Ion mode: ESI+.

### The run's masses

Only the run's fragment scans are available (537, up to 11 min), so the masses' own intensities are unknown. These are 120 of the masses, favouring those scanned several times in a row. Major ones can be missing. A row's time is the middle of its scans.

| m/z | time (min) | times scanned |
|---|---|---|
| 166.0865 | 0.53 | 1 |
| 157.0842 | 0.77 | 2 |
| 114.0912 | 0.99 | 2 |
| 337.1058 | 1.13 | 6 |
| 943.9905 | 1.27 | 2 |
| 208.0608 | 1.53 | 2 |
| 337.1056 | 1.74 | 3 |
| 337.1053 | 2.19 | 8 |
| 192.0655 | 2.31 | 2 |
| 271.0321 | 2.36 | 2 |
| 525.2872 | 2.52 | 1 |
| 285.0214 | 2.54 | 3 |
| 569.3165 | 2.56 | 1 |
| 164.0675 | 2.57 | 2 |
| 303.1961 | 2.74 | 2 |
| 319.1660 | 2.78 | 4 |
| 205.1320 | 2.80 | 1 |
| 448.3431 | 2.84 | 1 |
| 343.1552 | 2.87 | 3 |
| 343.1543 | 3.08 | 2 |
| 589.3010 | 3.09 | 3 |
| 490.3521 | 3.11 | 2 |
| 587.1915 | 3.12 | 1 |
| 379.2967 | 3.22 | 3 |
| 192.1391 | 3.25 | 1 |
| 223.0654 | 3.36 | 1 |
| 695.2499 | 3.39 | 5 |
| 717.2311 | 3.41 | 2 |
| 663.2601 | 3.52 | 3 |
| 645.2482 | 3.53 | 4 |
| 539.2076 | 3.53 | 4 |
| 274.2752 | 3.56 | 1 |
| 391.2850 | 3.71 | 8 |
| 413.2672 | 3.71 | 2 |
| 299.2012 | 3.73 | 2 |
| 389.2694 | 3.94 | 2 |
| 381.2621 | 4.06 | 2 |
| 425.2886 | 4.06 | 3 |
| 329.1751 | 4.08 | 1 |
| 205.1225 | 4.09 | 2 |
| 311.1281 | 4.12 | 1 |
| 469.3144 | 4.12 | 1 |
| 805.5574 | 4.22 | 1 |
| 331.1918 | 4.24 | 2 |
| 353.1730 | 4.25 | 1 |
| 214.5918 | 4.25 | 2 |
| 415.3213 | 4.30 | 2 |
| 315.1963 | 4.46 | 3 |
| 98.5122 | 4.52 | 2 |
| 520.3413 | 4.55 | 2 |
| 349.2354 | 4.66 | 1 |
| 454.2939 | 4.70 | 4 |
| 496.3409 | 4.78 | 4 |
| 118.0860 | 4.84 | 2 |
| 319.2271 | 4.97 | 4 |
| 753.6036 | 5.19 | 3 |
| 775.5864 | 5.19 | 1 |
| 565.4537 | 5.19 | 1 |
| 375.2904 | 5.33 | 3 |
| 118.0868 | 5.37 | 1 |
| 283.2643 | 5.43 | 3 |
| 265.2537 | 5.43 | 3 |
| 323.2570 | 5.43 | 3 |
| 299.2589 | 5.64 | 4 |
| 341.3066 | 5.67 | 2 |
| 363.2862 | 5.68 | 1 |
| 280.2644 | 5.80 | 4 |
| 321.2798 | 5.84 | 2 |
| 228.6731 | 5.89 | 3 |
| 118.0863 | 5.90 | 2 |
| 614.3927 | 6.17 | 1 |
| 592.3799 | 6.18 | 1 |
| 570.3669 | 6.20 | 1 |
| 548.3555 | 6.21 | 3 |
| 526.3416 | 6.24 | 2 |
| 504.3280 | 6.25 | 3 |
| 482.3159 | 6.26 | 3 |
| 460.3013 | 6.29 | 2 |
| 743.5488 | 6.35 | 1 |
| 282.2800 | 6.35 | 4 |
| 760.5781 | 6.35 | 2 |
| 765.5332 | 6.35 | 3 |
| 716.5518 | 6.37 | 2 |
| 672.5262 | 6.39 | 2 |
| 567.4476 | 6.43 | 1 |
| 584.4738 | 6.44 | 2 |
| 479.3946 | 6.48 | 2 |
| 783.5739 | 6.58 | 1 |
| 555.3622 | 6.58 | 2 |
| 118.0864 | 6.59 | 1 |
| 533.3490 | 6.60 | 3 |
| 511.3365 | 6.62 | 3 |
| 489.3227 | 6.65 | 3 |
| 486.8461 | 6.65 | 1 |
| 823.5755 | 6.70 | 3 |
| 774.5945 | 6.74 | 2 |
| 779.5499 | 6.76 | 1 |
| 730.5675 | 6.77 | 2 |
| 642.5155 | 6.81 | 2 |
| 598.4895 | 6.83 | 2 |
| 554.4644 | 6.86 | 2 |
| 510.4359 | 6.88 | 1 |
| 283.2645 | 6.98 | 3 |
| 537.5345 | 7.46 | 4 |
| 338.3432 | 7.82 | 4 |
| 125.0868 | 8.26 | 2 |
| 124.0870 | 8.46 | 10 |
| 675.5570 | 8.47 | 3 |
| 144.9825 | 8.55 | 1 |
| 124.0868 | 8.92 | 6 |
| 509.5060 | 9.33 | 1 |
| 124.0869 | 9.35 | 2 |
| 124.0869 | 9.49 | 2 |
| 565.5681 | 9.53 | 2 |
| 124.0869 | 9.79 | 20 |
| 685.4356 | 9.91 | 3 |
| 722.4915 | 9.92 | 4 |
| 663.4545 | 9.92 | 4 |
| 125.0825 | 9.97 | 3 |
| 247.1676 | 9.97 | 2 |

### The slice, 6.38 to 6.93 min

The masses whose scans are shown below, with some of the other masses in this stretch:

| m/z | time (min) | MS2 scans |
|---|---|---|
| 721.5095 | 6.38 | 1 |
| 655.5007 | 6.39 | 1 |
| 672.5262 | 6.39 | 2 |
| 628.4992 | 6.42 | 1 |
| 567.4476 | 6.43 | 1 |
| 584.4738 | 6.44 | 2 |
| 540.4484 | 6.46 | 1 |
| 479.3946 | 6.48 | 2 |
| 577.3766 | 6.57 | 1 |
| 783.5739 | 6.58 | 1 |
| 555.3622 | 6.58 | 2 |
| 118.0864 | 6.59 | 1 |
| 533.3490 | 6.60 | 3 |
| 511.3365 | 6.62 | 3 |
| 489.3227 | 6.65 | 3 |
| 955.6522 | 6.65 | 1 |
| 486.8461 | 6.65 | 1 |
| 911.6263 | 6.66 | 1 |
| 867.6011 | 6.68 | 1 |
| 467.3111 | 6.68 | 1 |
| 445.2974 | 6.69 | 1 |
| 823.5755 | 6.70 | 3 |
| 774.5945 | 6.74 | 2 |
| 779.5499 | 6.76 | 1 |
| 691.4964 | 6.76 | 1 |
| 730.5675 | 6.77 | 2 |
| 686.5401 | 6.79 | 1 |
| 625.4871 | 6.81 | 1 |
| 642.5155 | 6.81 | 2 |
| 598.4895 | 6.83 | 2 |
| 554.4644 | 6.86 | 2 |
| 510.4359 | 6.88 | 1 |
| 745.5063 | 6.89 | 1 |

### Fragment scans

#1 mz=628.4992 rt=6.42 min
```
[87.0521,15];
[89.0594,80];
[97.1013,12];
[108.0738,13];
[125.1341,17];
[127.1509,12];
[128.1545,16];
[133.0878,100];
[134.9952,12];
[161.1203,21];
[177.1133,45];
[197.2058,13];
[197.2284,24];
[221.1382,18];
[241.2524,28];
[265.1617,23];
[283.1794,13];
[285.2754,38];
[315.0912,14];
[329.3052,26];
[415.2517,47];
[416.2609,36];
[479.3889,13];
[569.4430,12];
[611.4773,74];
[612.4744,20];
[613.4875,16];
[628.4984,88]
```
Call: The ion is C32H70NO10+. This scan alone may not settle the call.

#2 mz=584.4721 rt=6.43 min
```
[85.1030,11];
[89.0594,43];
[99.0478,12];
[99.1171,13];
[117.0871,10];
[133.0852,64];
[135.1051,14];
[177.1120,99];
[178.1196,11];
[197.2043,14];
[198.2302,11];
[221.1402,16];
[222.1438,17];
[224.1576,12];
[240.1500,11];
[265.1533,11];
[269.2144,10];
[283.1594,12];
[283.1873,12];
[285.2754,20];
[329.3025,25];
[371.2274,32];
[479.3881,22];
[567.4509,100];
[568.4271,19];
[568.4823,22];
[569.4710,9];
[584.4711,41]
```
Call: Ion formula probably C30H66NO9+. This scan alone may not settle the call.

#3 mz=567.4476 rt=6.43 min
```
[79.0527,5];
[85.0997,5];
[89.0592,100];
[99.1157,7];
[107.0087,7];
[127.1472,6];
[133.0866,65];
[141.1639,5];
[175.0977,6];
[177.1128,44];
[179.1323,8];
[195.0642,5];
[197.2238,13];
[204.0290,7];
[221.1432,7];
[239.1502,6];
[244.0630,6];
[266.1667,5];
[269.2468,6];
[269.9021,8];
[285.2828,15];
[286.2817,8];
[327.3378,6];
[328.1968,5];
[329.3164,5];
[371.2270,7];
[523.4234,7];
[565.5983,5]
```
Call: Ion C30H63O9+, likely [M+H]+ of C30H62O9; structure open. Estimated probability 0.88. Likely class: Organooxygen compounds.
Peaks: 523.4234 C28H59O8+ (C2H4O lost); 371.2270 C16H35O9+ (C14H28 lost); 269.2468 C17H33O2+; 239.1502 C10H23O6+; 195.0642 C10H11O4+; 177.1128 C8H17O4+; 141.1639 C10H21+; 133.0866 C6H13O3+; 127.1472 C9H19+; 99.1157 C7H15+; 89.0592 C4H9O2+
Chance of each structure for C30H62O9 [M+H]+: 0.49 CCCCCCCCCCCCCCOCCOCCOCCOCCOCCOCCOCCOCCO; 0.51 other

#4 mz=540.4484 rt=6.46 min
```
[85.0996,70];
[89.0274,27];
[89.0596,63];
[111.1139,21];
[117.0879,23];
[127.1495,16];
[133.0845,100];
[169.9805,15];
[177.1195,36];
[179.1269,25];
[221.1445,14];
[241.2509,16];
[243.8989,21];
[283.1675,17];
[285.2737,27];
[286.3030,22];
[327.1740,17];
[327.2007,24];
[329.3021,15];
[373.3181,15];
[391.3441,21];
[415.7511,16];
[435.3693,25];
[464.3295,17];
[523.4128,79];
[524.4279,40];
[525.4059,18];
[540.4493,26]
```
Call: Ion formula probably C28H62NO8+. This scan alone may not settle the call.

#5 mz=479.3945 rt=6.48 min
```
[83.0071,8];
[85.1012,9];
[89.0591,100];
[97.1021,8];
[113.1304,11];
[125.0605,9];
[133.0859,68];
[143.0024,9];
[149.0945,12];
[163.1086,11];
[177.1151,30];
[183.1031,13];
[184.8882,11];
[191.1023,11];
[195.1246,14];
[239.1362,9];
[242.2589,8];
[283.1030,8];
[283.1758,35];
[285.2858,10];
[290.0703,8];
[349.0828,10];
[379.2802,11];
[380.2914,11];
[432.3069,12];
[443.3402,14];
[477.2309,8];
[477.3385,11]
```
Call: Ion C26H55O7+, likely [M+H]+ of C26H54O7; structure open. Estimated probability 0.73.
Peaks: 283.1758 C12H27O7+ (C14H28 lost); 125.0605 C7H9O2+; 97.1021 C7H13+; 85.1012 C6H13+
Chance of each structure for C26H54O7 [M+H]+: 0.36 3,6,9,12,15,18-Hexaoxadotriacontan-1-ol, CCCCCCCCCCCCCCOCCOCCOCCOCCOCCOCCO; 0.10 CCCCCCCCCCCCCCOCOCCCOCCOCCOCCOCCO; 0.08 CC(C)(C)OCCCCCCCCCCCCOCCOCCOCCOCCOCCO; 0.04 CCCCCCCCCCOCCOCCOCCOCCOCCOCCCCCCO; 0.42 other

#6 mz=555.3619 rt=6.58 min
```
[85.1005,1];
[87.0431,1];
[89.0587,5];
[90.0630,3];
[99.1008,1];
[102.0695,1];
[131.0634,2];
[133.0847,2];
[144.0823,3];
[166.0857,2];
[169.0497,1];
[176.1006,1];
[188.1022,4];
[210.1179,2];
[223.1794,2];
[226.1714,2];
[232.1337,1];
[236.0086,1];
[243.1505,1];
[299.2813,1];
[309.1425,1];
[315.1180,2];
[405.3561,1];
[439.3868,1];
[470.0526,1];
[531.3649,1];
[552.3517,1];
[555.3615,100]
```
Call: By mass alone: 89.0587 C4H9O2+, 87.0431 C4H7O2+, 85.1005 C6H13+. Commonly read as 89.0587 (polyethylene glycol unit), though other structures fit.

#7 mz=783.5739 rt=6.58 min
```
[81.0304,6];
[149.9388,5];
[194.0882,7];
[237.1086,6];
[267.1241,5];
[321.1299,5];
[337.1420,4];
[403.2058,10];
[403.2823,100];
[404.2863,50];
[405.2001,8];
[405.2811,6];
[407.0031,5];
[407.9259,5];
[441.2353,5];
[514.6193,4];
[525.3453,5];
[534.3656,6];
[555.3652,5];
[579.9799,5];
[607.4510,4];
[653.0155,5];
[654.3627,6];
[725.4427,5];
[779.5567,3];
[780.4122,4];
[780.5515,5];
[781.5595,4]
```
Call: Ion formula probably C48H79O8+. This scan alone may not settle the call. Estimated probability 0.74.
Peaks: 555.3652 C34H51O6+; 525.3453 C29H49O8+; 405.2811 C28H37O2+; 403.2823 C25H39O4+; 403.2058 C30H27O+; 337.1420 C21H21O4+; 267.1241 C14H19O5+

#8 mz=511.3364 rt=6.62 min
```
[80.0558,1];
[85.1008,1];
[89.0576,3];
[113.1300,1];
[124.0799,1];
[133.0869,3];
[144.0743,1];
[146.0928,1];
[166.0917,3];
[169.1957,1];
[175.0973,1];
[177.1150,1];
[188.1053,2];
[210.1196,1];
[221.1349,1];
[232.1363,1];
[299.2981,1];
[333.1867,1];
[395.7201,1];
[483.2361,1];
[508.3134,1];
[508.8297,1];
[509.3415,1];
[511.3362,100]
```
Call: By mass alone: 169.1957 C12H25+, 85.1008 C6H13+.

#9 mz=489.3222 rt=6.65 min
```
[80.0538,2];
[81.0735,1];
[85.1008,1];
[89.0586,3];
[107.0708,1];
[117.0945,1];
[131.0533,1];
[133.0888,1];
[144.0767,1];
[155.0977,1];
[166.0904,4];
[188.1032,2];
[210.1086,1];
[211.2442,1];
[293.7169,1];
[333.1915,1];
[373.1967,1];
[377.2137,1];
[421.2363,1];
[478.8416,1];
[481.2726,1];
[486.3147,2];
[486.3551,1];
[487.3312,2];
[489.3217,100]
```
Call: By mass alone: 107.0708 C4H11O3+, 89.0586 C4H9O2+, 85.1008 C6H13+. Commonly read as 89.0586 (polyethylene glycol unit), though other structures fit.

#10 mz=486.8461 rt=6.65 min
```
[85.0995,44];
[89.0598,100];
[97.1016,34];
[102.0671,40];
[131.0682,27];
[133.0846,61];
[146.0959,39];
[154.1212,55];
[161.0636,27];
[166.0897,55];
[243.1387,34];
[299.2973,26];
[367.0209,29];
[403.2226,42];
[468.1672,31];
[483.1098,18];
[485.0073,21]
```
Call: By mass alone: 146.0959 C10H12N+, 97.1016 C7H13+, 89.0598 C4H9O2+. Commonly read as 89.0598 (polyethylene glycol unit), though other structures fit.

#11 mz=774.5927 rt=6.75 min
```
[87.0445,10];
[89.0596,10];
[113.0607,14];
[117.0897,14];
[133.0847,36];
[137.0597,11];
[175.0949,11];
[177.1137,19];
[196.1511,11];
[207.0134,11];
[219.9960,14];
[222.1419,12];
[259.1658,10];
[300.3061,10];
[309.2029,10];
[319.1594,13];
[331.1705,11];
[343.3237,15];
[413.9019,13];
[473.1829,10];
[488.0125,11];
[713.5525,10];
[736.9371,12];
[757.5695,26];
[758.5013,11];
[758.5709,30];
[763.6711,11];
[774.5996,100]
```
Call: By mass alone: 89.0596 C4H9O2+, 87.0445 C4H7O2+. Commonly read as 89.0596 (polyethylene glycol unit), though other structures fit.

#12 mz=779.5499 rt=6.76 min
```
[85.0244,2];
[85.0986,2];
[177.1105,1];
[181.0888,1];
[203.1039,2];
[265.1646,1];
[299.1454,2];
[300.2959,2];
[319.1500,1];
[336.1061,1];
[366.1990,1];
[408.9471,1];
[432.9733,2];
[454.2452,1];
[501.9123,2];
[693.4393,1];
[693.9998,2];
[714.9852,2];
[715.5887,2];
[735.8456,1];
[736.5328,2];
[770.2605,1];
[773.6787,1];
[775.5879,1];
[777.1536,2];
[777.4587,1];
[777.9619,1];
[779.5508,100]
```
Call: Ion formula probably C39H80NaO13+. Another ion of the same compound would help confirm this.

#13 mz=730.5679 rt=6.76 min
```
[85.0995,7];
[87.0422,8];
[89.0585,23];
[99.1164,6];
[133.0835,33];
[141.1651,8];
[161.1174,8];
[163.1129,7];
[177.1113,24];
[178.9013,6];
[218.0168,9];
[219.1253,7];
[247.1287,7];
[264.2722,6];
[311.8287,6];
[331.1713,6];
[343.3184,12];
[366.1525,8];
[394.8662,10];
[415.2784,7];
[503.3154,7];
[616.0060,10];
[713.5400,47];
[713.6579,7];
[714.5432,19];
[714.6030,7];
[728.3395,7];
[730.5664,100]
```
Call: Ion formula probably C37H80NO12+.

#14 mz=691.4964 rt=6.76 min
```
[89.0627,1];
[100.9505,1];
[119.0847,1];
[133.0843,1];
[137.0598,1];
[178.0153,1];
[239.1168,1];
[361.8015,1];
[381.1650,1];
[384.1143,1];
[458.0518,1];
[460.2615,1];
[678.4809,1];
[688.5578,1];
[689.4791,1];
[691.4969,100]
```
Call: Ion formula probably C35H72NaO11+. Another ion of the same compound would help confirm this.

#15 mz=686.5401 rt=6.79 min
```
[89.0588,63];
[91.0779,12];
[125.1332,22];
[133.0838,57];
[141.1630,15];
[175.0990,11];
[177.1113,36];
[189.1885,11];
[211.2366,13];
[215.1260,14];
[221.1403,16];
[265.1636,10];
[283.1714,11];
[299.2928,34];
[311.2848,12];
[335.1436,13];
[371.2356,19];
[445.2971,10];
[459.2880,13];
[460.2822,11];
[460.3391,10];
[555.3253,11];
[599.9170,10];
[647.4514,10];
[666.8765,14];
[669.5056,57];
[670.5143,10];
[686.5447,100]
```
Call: Ion formula probably C35H76NO11+.

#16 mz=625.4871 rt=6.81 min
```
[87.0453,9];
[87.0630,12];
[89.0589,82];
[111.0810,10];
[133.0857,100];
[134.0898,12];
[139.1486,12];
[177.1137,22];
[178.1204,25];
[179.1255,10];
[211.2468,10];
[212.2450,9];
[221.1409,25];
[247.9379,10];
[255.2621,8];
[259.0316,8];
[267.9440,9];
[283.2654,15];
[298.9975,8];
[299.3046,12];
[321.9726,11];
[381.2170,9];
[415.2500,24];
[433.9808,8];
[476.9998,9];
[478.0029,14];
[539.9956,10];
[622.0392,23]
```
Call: Ion formula probably C33H69O10+. Estimated probability 0.58.
Peaks: 139.1486 C10H19+; 133.0857 C6H13O3+; 111.0810 C7H11O+; 89.0589 C4H9O2+
Chance of each structure for C33H68O10 [M+H]+: 0.17 CCCCCCCCCCCCCCCOCCOCCOCCOCCOCCOCCOCCOCCOCCO; 0.83 other

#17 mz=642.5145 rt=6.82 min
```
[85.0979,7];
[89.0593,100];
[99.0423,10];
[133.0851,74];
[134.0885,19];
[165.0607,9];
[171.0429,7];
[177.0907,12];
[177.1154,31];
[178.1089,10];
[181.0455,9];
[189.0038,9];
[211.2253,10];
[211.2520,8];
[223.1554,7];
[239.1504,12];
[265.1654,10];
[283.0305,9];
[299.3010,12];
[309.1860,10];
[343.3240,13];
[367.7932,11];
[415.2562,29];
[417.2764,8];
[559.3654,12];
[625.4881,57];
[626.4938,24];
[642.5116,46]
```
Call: Ion formula probably C33H72NO10+. Estimated probability 0.74.
Peaks: 642.5116 precursor; 625.4881 C33H69O10+ (NH3 lost); 415.2562 C18H39O10+; 343.3240 C24H41N+•; 265.1654 C12H25O6+; 239.1504 C13H21NO3+•; 177.1154 C11H15NO+•; 177.0907 C11H13O2+; 171.0429 C11H7O2+; 133.0851 C6H13O3+; 89.0593 C4H9O2+

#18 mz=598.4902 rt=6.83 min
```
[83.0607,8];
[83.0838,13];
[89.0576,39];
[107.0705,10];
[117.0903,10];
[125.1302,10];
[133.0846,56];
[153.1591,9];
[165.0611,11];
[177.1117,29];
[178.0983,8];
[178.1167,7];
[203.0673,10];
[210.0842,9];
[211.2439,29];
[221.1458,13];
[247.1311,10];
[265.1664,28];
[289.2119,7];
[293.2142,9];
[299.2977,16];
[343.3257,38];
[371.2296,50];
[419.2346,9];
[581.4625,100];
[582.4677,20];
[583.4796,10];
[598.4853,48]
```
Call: Ion formula probably C31H68NO9+.

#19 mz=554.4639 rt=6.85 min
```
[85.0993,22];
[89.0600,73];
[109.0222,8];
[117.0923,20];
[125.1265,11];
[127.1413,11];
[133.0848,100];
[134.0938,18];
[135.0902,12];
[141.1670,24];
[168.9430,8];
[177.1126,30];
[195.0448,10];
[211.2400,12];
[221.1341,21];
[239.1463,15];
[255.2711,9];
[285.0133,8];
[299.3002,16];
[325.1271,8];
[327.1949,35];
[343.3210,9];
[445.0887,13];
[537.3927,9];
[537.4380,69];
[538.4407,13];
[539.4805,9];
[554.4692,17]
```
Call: [M+NH4]+ of C29H60O8; a weak lead is CCCCCCCCCCCCCCCOCCOCCOCCOCCOCCOCCOCCO or something close to it. Estimated probability 0.60. Likely class: Organooxygen compounds. This scan alone may not settle the call.
Peaks: 537.4380 C29H61O8+ (NH3 lost)

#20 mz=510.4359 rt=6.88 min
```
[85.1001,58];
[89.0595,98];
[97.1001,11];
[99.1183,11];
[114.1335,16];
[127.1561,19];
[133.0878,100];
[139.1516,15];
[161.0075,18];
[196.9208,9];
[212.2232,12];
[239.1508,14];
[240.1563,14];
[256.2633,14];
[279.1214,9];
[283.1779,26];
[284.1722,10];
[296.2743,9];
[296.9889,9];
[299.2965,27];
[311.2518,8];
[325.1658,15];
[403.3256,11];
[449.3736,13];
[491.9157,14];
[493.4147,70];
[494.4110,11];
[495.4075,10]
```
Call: Ion formula probably C27H60NO7+. Estimated probability 0.57.
Peaks: 256.2633 C16H34NO+; 97.1001 C7H13+; 85.1001 C6H13+

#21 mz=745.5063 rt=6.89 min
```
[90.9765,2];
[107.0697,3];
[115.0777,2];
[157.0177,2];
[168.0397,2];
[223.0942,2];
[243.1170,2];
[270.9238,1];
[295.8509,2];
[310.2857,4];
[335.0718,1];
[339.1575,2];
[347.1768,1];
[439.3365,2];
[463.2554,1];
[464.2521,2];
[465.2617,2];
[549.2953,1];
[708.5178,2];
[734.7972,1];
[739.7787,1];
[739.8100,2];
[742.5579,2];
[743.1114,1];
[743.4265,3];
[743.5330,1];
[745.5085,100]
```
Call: By mass alone: 168.0397 C6H6N3O3+, 107.0697 C4H11O3+.

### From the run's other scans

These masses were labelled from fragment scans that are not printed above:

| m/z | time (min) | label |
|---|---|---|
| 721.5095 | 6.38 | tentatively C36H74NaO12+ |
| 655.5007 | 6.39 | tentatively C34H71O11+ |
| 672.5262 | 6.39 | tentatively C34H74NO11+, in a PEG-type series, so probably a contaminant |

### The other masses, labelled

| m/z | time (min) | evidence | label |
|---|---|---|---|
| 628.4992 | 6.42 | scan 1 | probably C32H70NO10+, in a PEG-type series, so probably a contaminant |
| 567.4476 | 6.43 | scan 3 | probably C30H62O9 [M+H]+ |
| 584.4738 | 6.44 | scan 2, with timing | probably [M+NH4]+ of the molecule that gives 567.4476 (C30H62O9) |
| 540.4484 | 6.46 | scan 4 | tentatively C28H62NO8+, in a PEG-type series, so probably a contaminant |
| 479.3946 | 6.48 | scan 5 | probably C26H54O7 [M+H]+ |
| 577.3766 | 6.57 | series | likely an ethoxylated polymer, in a series 44.026 Da apart in neutral mass |
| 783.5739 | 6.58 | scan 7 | tentatively C48H79O8+ |
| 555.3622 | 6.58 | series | likely an ethoxylated polymer, in a series 44.026 Da apart in neutral mass |
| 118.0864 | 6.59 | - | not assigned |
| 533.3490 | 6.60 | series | likely an ethoxylated polymer, in a series 44.026 Da apart in neutral mass |
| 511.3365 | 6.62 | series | likely an ethoxylated polymer, in a series 44.026 Da apart in neutral mass |
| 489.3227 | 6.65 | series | likely an ethoxylated polymer, in a series 44.026 Da apart in neutral mass |
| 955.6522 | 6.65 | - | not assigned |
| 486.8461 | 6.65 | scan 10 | not assigned |
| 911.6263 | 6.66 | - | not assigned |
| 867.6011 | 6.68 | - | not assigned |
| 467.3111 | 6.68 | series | likely an ethoxylated polymer, in a series 44.026 Da apart in neutral mass |
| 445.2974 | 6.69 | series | likely an ethoxylated polymer, in a series 44.026 Da apart in neutral mass |
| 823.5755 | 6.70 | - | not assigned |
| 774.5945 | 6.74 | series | likely an ethoxylated polymer, in a series 44.026 Da apart in neutral mass |
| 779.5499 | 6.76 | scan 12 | tentatively C39H80NaO13+ |
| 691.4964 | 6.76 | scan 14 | tentatively C35H72NaO11+ |
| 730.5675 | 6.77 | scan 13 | tentatively C37H80NO12+, in a PEG-type series, so probably a contaminant |
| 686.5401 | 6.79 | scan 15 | tentatively C35H76NO11+, in a PEG-type series, so probably a contaminant |
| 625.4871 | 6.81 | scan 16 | tentatively C33H69O10+ |
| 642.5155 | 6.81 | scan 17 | tentatively C33H72NO10+, in a PEG-type series, so probably a contaminant |
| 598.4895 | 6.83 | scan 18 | tentatively C31H68NO9+, in a PEG-type series, so probably a contaminant |
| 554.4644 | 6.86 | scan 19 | tentatively CCCCCCCCCCCCCCCOCCOCCOCCOCCOCCOCCOCCO or an isomer, C29H60O8 [M+NH4]+, usually a lab contaminant |
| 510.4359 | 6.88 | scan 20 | tentatively C27H60NO7+, in a PEG-type series, so probably a contaminant |
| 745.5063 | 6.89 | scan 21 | not assigned |

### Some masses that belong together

- At 6.43 min, 2 masses probably come from one molecule, C30H62O9: 567.4476 [M+H]+ and 584.4738 [M+NH4]+.